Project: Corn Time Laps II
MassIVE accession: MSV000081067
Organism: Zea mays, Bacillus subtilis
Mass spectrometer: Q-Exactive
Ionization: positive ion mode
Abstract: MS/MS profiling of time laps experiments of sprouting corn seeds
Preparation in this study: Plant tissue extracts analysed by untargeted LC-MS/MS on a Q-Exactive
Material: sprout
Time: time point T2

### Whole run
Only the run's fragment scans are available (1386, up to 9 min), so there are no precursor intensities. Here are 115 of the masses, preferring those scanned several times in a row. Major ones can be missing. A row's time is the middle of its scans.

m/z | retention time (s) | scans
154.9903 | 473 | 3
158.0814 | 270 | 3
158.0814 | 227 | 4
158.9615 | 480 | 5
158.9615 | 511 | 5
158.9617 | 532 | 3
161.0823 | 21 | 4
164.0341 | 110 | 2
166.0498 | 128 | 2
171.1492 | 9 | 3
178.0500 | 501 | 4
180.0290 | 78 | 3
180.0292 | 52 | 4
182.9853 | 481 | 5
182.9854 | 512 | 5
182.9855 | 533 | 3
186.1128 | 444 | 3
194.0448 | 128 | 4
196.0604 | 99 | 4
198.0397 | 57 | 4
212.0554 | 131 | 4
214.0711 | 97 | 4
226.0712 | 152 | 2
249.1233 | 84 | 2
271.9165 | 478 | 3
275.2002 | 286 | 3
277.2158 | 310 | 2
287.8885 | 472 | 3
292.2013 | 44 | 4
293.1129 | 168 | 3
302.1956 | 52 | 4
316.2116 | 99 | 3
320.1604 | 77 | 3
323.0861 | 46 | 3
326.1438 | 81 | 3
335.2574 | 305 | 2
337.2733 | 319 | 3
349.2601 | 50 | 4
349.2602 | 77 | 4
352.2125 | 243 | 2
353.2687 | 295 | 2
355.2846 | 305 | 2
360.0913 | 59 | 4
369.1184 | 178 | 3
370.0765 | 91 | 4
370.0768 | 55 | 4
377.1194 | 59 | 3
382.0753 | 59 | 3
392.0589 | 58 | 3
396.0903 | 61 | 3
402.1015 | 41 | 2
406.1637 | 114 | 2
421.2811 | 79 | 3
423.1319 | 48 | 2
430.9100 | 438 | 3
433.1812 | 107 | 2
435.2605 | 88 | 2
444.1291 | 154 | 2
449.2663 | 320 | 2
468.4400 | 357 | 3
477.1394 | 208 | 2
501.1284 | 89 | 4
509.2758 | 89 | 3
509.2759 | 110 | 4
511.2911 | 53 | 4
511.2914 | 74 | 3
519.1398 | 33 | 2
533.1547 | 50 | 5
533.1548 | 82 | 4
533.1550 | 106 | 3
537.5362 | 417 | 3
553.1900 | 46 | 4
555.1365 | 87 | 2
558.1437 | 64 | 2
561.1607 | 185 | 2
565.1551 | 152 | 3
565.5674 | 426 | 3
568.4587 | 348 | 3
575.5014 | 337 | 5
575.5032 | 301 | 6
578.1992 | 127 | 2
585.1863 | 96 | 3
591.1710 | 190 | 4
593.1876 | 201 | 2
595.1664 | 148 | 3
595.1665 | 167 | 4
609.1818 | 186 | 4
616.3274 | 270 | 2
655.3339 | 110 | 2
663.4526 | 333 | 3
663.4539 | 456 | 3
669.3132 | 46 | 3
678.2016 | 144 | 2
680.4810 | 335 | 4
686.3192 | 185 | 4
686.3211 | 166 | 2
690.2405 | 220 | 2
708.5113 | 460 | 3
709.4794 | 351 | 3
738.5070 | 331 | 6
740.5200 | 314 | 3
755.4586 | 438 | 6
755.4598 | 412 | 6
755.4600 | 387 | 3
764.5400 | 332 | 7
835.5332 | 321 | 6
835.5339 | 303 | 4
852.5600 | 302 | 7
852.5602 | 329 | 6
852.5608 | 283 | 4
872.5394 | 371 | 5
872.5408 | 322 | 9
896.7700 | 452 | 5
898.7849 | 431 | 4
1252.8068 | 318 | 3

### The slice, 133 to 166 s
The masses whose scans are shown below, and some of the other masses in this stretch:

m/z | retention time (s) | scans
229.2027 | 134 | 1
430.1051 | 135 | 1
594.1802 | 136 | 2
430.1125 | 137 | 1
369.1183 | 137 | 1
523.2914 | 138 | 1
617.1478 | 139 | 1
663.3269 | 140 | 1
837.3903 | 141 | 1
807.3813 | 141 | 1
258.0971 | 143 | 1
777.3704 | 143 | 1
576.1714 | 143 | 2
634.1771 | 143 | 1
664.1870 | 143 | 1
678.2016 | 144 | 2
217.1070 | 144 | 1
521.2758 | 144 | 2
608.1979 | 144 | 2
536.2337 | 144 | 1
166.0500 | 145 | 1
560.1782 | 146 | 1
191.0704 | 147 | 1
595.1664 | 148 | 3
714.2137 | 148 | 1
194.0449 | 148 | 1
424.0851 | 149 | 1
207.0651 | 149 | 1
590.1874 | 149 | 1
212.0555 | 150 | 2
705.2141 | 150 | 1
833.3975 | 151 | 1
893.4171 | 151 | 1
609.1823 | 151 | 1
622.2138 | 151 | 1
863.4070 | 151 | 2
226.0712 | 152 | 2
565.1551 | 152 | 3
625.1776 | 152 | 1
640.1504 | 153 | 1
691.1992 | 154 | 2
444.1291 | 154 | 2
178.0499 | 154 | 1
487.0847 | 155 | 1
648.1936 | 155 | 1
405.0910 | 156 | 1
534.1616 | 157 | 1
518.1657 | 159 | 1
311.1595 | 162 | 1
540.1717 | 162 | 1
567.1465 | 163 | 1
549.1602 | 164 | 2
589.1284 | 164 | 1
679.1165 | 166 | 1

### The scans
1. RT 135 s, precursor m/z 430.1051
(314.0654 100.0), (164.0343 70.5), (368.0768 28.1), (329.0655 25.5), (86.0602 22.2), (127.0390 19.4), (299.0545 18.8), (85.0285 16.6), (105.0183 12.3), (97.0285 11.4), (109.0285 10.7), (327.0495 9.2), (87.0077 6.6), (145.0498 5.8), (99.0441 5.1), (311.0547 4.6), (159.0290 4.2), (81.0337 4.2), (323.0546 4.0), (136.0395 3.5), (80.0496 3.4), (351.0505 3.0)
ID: Small ions: 145.0498 C6H9O4+, 127.0390 C6H7O3+, 109.0285 C6H5O2+, 105.0183 C3H5O4+, 99.0441 C5H7O2+, 97.0285 C5H5O2+, 87.0077 C3H3O3+, 86.0602 C4H8NO+, 85.0285 C4H5O2+. Tentative formulas, best first: C21H21NO7P+ 0.18; C22H21ClNO6+ 0.09. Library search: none.

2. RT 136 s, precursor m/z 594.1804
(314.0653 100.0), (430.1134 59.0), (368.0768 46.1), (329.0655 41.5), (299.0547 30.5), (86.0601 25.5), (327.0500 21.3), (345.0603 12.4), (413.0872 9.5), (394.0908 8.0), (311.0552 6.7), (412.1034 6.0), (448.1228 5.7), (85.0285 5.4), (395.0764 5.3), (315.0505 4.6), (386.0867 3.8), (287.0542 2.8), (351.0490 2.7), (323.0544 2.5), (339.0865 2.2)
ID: Likely formula C27H31NO14 ([M+H]+, ion C27H32NO14+). (p = 0.96).
Fragment ions:
  448.1228 = C21H22NO10+
  430.1134 = C21H20NO9+
  413.0872 = C21H17O9+
  412.1034 = C21H18NO8+
  368.0768 = C19H14NO7+
  345.0603 = C17H13O8+
  329.0655 = C17H13O7+
  327.0500 = C17H11O7+
  315.0505 = C16H11O7+
  314.0653 = C16H12NO6+
  311.0552 = C17H11O6+
  299.0547 = C16H11O6+
  86.0601 = C4H8NO+
  85.0285 = C4H5O2+

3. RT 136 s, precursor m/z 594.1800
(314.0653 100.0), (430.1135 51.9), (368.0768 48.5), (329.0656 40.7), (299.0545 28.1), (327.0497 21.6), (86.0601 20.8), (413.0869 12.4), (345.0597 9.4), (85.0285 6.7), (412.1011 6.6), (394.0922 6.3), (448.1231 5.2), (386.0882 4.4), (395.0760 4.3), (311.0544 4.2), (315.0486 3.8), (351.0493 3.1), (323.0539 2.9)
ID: Likely formula C27H31NO14 ([M+H]+, ion C27H32NO14+). (p = 0.96).
Fragment ions:
  448.1231 = C21H22NO10+
  430.1135 = C21H20NO9+
  413.0869 = C21H17O9+
  386.0882 = C19H16NO8+
  368.0768 = C19H14NO7+
  345.0597 = C17H13O8+
  329.0656 = C17H13O7+
  327.0497 = C17H11O7+
  314.0653 = C16H12NO6+
  311.0544 = C17H11O6+
  299.0545 = C16H11O6+
  86.0601 = C4H8NO+
  85.0285 = C4H5O2+

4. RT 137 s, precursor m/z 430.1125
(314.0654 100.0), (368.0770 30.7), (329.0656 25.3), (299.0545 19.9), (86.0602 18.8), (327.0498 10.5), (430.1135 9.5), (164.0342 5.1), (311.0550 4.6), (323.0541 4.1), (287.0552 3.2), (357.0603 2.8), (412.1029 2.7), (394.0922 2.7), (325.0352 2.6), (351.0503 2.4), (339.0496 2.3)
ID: Best ion formula, uncertain: C21H20NO9+. A better scan would help confirm this. (p = 0.77).
Fragment ions:
  430.1135 = precursor
  368.0770 = C19H14NO7+ (loss of C2H6O2)
  329.0656 = C17H13O7+
  327.0498 = C17H11O7+
  323.0541 = C18H11O6+
  314.0654 = C16H12NO6+
  311.0550 = C17H11O6+
  299.0545 = C16H11O6+
  164.0342 = C8H6NO3+
  86.0602 = C4H8NO+

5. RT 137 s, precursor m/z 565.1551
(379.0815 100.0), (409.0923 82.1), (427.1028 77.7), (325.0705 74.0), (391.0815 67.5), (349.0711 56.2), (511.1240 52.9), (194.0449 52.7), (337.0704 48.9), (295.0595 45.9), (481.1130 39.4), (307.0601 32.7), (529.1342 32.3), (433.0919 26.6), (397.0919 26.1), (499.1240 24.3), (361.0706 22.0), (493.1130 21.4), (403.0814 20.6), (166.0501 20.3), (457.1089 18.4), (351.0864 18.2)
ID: Ion formula C26H29O14+; adduct and structure open. (p = 1.00). Likely class: Flavonoids.
Fragment ions:
  529.1342 = C26H25O12+ (loss of 2 H2O)
  511.1240 = C26H23O11+ (loss of 3 H2O)
  499.1240 = C25H23O11+
  493.1130 = C26H21O10+
  481.1130 = C25H21O10+
  433.0919 = C24H17O8+
  427.1028 = C22H19O9+
  403.0814 = C23H15O7+
  397.0919 = C21H17O8+
  351.0864 = C20H15O6+
  337.0704 = C19H13O6+
  325.0705 = C18H13O6+
  307.0601 = C18H11O5+
  295.0595 = C17H11O5+

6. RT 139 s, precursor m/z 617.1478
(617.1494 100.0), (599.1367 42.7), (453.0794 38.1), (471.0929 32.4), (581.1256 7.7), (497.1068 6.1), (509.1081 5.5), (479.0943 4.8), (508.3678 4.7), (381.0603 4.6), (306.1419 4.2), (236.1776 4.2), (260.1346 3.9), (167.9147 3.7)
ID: Likely formula C27H30O15 ([M+Na]+, ion C27H30NaO15+). (p = 0.98). Likely class: Flavonoids.
Fragment ions:
  617.1494 = precursor
  599.1367 = C27H28NaO14+ (loss of H2O)
  509.1081 = C26H21O11+
  479.0943 = C23H20NaO10+
  471.0929 = C23H19O11+
  453.0794 = C21H18NaO10+
  381.0603 = C20H13O8+
Structure candidates for C27H30O15 [M+Na]+, most likely first:
  CC1OC(Oc2cc(-c3cc(=O)c4c(O)c(C5OC(CO)C(O)C(O)C5O)c(O)cc4o3)ccc2O)C(O)C(O)C1O (in silico), p=0.16
  something else, p=0.84

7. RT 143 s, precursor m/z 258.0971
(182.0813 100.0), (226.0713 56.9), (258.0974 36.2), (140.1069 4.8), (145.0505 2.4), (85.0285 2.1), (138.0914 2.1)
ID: Best ion formula, uncertain: C11H16NO6+. (p = 0.63).
Fragment ions:
  258.0974 = precursor
  226.0713 = C10H12NO5+ (loss of CH4O)
  182.0813 = C9H12NO3+ (loss of C2H4O3)
  140.1069 = C8H14NO+

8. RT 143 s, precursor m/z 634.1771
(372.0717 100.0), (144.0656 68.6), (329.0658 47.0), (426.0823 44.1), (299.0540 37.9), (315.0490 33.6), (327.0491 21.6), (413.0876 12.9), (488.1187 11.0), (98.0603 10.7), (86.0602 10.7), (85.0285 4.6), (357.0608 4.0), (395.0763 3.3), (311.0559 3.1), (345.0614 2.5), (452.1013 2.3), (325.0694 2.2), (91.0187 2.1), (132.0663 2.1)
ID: Ion formula C29H32NO15+; adduct and structure open. (p = 0.93).
Fragment ions:
  488.1187 = C23H22NO11+
  426.0823 = C21H16NO9+
  413.0876 = C21H17O9+
  372.0717 = C18H14NO8+
  357.0608 = C18H13O8+
  329.0658 = C17H13O7+
  327.0491 = C17H11O7+
  315.0490 = C16H11O7+
  299.0540 = C16H11O6+
  144.0656 = C6H10NO3+
  98.0603 = C5H8NO+
  86.0602 = C4H8NO+
  85.0285 = C4H5O2+

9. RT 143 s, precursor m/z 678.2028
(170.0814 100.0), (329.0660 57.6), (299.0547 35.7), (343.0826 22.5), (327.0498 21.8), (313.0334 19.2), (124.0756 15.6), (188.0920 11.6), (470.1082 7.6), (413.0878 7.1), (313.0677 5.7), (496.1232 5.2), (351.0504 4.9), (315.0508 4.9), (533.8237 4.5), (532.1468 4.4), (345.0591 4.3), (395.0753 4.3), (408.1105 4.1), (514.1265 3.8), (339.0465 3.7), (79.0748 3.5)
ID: Best ion formula, uncertain: C31H36NO16+. (p = 0.81).
Fragment ions:
  532.1468 = C25H26NO12+
  496.1232 = C25H22NO10+
  470.1082 = C23H20NO10+
  413.0878 = C21H17O9+
  395.0753 = C21H15O8+
  351.0504 = C19H11O7+
  343.0826 = C18H15O7+
  329.0660 = C17H13O7+
  327.0498 = C17H11O7+
  315.0508 = C16H11O7+
  313.0334 = C16H9O7+
  299.0547 = C16H11O6+
  188.0920 = C8H14NO4+
  170.0814 = C8H12NO3+
  124.0756 = C7H10NO+

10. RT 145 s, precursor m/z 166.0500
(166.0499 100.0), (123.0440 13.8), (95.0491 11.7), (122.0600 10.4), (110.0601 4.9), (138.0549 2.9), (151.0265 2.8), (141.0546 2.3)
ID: Level 3: C8H7NO3 | [M+H]+ | Coixol or isomer | COc1ccc2[nH]c(=O)oc2c1.
Fragment ions:
  166.0499 = precursor
  151.0265 = C7H5NO3+•
  138.0549 = C7H8NO2+ (loss of CO)
  123.0440 = C7H7O2+ (loss of HNCO)
  122.0600 = C7H8NO+ (loss of CO2)
  110.0601 = C6H8NO+ (loss of C2O2)
  95.0491 = C6H7O+ (loss of C2HNO2)

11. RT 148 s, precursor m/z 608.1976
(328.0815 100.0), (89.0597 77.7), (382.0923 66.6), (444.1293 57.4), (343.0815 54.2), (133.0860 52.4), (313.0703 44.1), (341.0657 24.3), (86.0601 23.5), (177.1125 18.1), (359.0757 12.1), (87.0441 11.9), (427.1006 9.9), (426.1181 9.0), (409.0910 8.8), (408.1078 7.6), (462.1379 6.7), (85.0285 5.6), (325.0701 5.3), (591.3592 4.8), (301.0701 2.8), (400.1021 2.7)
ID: Best ion formula, uncertain: C28H34NO14+. (p = 0.81).
Fragment ions:
  462.1379 = C22H24NO10+
  444.1293 = C22H22NO9+
  426.1181 = C22H20NO8+
  382.0923 = C20H16NO7+
  359.0757 = C18H15O8+
  343.0815 = C18H15O7+
  341.0657 = C18H13O7+
  328.0815 = C17H14NO6+
  325.0701 = C18H13O6+
  313.0703 = C17H13O6+
  177.1125 = C8H17O4+
  133.0860 = C6H13O3+
  89.0597 = C4H9O2+
  87.0441 = C4H7O2+
  86.0601 = C4H8NO+
  85.0285 = C4H5O2+

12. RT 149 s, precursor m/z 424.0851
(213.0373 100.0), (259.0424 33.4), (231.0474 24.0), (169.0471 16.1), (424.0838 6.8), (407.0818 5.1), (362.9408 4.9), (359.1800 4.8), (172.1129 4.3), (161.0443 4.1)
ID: Likely formula C16H19NO11 ([M+Na]+, ion C16H19NNaO11+). This ion alone may not settle the call. (p = 0.91).
Fragment ions:
  424.0838 = precursor
  259.0424 = C8H12NaO8+
  231.0474 = C7H12NaO7+
  213.0373 = C7H10NaO6+
  172.1129 = C12H14N+
  169.0471 = C6H10NaO4+
  161.0443 = C6H9O5+

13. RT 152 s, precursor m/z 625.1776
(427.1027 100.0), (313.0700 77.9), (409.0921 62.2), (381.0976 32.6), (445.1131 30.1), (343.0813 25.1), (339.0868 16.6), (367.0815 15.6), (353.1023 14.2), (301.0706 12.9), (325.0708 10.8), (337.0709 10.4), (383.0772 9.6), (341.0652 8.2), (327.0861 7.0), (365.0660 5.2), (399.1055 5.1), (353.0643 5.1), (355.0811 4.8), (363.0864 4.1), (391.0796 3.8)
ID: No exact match. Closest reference: Anomaloflavone, COc1ccc(-c2cc(=O)c3c(O)c(C4OC(CO)C(O)C(OC5OC(CO)C(O)C(O)C5O)C4O)c(O)cc3o2)cc1 ([M+H]+ 609.1814), shifted by +15.9949 (+O). Likely C28H32O16, observed as [M+H]+. Suggests an extra oxygen (hydroxylated or oxidized form). The formula is firmer than the structure.
Fragment ions:
  445.1131 = C22H21O10+
  427.1027 = C22H19O9+
  381.0976 = C21H17O7+
  367.0815 = C20H15O7+
  353.1023 = C20H17O6+
  343.0813 = C18H15O7+
  341.0652 = C18H13O7+
  339.0868 = C19H15O6+
  327.0861 = C18H15O6+
  325.0708 = C18H13O6+
  313.0700 = C17H13O6+
  301.0706 = C16H13O6+

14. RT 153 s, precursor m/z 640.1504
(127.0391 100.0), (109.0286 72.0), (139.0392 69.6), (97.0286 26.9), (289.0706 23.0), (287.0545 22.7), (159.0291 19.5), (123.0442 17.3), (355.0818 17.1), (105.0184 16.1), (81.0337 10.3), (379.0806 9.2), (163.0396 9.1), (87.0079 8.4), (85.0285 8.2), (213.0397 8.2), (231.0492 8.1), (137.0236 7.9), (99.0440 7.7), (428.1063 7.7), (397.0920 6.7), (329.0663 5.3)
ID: Likely formula C27H26O17 ([M+NH4]+, ion C27H30NO17+). (p = 0.74).
Fragment ions:
  397.0920 = C21H17O8+
  379.0806 = C21H15O7+
  355.0818 = C19H15O7+
  329.0663 = C17H13O7+
  289.0706 = C15H13O6+
  287.0545 = C15H11O6+
  231.0492 = C9H11O7+
  213.0397 = C9H9O6+
  163.0396 = C9H7O3+
  159.0291 = C6H7O5+
  139.0392 = C7H7O3+
  137.0236 = C7H5O3+
  127.0391 = C6H7O3+
  123.0442 = C7H7O2+
  109.0286 = C6H5O2+
  105.0184 = C3H5O4+
  99.0440 = C5H7O2+
  97.0286 = C5H5O2+
  87.0079 = C3H3O3+
  85.0285 = C4H5O2+
  81.0337 = C5H5O+
Structure candidates for C27H26O17 [M+NH4]+, most likely first:
  O=C(O)CC(=O)OCC1OC(OC2=Cc3c(O)cc(O)cc3OC2c2ccc(O)c(O)c2)C(O)C(OC(=O)CC(=O)O)C1O, p=0.30
  O=C(O)CC(=O)OCC1OC(OC2=Cc3c(O)cc(O)cc3OC2c2ccc(O)c(O)c2)C(OC(=O)CC(=O)O)C(O)C1O (in silico), p=0.03
  something else, p=0.67

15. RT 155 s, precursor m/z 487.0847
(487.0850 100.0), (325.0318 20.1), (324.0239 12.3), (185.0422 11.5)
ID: [M+Na]+ of C21H20O12; a weak lead is Hyperoside, O=c1c(OC2OC(CO)C(O)C(O)C2O)c(-c2ccc(O)c(O)c2)oc2cc(O)cc(O)c12 or something close to it. (p = 0.65). Likely class: Flavonoids.
Fragment ions:
  487.0850 = precursor
  325.0318 = C15H10NaO7+
  324.0239 = C15H9NaO7+•
  185.0422 = C6H10NaO5+

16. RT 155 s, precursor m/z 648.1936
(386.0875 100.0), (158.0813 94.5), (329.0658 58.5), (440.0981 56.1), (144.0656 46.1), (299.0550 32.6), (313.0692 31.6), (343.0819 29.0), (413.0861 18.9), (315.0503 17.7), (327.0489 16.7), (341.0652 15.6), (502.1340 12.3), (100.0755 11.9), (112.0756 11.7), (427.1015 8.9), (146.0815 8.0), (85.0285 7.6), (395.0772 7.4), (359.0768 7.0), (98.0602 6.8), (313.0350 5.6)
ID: Small ions: 158.0813 C7H12NO3+, 146.0815 C6H12NO3+, 144.0656 C6H10NO3+, 112.0756 C6H10NO+, 100.0755 C5H10NO+, 98.0602 C5H8NO+, 85.0285 C4H5O2+. Tentative formulas, best first: C30H34NO15+ 0.38. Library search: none.

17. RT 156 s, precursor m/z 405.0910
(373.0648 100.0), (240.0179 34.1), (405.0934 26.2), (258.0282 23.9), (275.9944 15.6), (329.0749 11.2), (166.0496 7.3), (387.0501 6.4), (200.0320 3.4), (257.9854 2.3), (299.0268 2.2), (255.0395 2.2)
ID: Losses from the precursor: CH4O to 373.0648. Tentative formulas, best first: C16H18N2NaO9+ 0.17. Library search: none.

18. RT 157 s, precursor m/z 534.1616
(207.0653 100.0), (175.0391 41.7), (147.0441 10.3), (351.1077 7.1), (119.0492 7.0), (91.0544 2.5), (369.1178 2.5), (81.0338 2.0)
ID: Ion formula C25H28NO12+; adduct and structure open. (p = 0.99).
Fragment ions:
  351.1077 = C17H19O8+
  207.0653 = C11H11O4+
  175.0391 = C10H7O3+
  147.0441 = C9H7O2+
  119.0492 = C8H7O+

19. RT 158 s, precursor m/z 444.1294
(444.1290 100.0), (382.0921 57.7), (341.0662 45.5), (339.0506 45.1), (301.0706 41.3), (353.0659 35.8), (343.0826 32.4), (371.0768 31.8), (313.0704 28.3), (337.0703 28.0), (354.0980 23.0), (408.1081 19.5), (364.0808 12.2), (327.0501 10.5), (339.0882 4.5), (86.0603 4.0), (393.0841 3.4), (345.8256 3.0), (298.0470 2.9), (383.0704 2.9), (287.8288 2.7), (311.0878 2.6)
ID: Ion formula C22H22NO9+; adduct and structure open. (p = 0.99).
Fragment ions:
  444.1290 = precursor
  408.1081 = C22H18NO7+ (loss of 2 H2O)
  382.0921 = C20H16NO7+ (loss of C2H6O2)
  371.0768 = C19H15O8+ (loss of C3H7NO)
  364.0808 = C20H14NO6+
  354.0980 = C19H16NO6+ (loss of C3H6O3)
  353.0659 = C19H13O7+ (loss of C3H9NO2)
  343.0826 = C18H15O7+
  341.0662 = C18H13O7+
  339.0506 = C18H11O7+
  337.0703 = C19H13O6+
  327.0501 = C17H11O7+
  313.0704 = C17H13O6+
  301.0706 = C16H13O6+
  86.0603 = C4H8NO+

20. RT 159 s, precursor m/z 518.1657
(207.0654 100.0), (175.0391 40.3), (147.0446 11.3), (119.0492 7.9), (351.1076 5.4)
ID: Ion formula C25H28NO11+; adduct and structure open. (p = 0.97).
Fragment ions:
  351.1076 = C17H19O8+
  207.0654 = C11H11O4+
  175.0391 = C10H7O3+
  147.0446 = C9H7O2+
  119.0492 = C8H7O+

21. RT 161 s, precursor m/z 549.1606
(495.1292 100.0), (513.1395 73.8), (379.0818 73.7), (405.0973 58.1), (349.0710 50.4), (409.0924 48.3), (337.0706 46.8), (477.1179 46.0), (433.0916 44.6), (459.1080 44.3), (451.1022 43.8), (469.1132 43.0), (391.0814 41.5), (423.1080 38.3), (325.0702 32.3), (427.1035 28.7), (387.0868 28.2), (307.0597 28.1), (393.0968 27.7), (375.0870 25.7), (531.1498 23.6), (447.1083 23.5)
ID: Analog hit: Isoviolanthin | CC1OC(c2c(O)c(C3OC(CO)C(O)C(O)C3O)c3oc(-c4ccc(O)cc4)cc(=O)c3c2O)C(O)C(O)C1O | [M+H]+ | delta -30.0106 | -CH2O. Formula C26H28O13, [M+H]+. Treat the relationship as a lead only.
Fragment ions:
  531.1498 = C26H27O12+ (loss of H2O)
  513.1395 = C26H25O11+ (loss of 2 H2O)
  495.1292 = C26H23O10+ (loss of 3 H2O)
  477.1179 = C26H21O9+
  469.1132 = C24H21O10+
  459.1080 = C26H19O8+
  451.1022 = C24H19O9+
  447.1083 = C25H19O8+
  433.0916 = C24H17O8+
  427.1035 = C22H19O9+
  423.1080 = C23H19O8+
  405.0973 = C23H17O7+
  387.0868 = C23H15O6+
  337.0706 = C19H13O6+
  325.0702 = C18H13O6+
  307.0597 = C18H11O5+

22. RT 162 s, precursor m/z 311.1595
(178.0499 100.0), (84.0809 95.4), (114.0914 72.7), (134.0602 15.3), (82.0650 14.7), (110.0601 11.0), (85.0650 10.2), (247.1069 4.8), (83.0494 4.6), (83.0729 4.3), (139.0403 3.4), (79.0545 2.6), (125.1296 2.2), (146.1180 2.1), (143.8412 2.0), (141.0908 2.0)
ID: Tentative formulas, best first: C15H23N2O5+ 0.68. The first would be C15H22N2O5 as [M+H]+. If C15H23N2O5+: assigned product ions: 247.1069 C13H15N2O3+, 178.0499 C9H8NO3+, 134.0602 C8H8NO+, 114.0914 C6H12NO+, 110.0601 C6H8NO+, 85.0650 C5H9O+, 84.0809 C5H10N+, 83.0494 C5H7O+, 82.0650 C5H8N+. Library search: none.

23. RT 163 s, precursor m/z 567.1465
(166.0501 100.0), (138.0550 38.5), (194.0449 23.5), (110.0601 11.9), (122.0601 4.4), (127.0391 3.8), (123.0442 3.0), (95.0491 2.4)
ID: Small ions: 138.0550 C7H8NO2+, 110.0601 C6H8NO+. Tentative formulas, best first: C24H27N2O14+ 0.17. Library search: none.

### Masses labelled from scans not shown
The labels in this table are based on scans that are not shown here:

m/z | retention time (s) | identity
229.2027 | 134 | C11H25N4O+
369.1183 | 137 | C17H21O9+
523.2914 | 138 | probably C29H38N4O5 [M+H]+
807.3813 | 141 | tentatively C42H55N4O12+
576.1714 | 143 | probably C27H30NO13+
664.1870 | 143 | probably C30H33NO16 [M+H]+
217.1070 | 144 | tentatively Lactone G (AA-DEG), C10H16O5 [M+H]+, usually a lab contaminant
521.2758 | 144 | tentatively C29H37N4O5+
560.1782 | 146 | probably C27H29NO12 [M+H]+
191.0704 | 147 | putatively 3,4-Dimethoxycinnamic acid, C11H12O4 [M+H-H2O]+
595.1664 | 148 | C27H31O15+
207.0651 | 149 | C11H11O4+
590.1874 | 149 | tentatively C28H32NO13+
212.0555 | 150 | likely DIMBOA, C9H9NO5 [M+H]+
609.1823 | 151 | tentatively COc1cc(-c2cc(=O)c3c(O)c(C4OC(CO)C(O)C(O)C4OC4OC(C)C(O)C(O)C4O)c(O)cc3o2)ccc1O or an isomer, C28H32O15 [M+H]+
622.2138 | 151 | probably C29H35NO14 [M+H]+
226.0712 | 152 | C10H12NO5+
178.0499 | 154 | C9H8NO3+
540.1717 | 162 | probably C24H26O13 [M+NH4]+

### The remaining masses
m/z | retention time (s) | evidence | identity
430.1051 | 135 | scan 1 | unknown
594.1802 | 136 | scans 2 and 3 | probably C27H31NO14 [M+H]+
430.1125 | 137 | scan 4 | tentatively C21H20NO9+
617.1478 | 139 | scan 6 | probably C27H30O15 [M+Na]+
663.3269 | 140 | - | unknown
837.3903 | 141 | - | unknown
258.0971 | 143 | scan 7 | tentatively C11H16NO6+
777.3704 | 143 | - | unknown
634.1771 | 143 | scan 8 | C29H32NO15+
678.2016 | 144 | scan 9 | tentatively C31H36NO16+
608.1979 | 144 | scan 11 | tentatively C28H34NO14+
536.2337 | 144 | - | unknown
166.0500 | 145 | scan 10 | tentatively Coixol or an isomer, C8H7NO3 [M+H]+
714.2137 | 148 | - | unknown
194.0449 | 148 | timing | probably [M+H-H2O]+ of the molecule that gives 212.0555 (likely DIMBOA)
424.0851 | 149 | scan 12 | probably C16H19NO11 [M+Na]+
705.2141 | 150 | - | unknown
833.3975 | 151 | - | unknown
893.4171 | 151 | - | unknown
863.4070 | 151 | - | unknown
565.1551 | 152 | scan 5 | C26H29O14+
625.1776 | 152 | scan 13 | probably C28H32O16 [M+H]+
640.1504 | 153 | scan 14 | probably C27H26O17 [M+NH4]+
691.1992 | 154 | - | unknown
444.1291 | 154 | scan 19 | C22H22NO9+
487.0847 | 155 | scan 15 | tentatively Hyperoside or an isomer, C21H20O12 [M+Na]+
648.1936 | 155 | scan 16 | unknown
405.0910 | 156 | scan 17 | unknown
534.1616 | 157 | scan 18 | C25H28NO12+
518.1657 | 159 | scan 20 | C25H28NO11+
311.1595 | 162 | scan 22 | unknown
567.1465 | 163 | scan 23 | unknown
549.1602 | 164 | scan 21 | probably C26H28O13 [M+H]+
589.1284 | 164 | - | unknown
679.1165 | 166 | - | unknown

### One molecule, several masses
- At 150 s, 2 masses probably come from one molecule, likely DIMBOA (C9H9NO5): 212.0555 [M+H]+ and 194.0449 [M+H-H2O]+.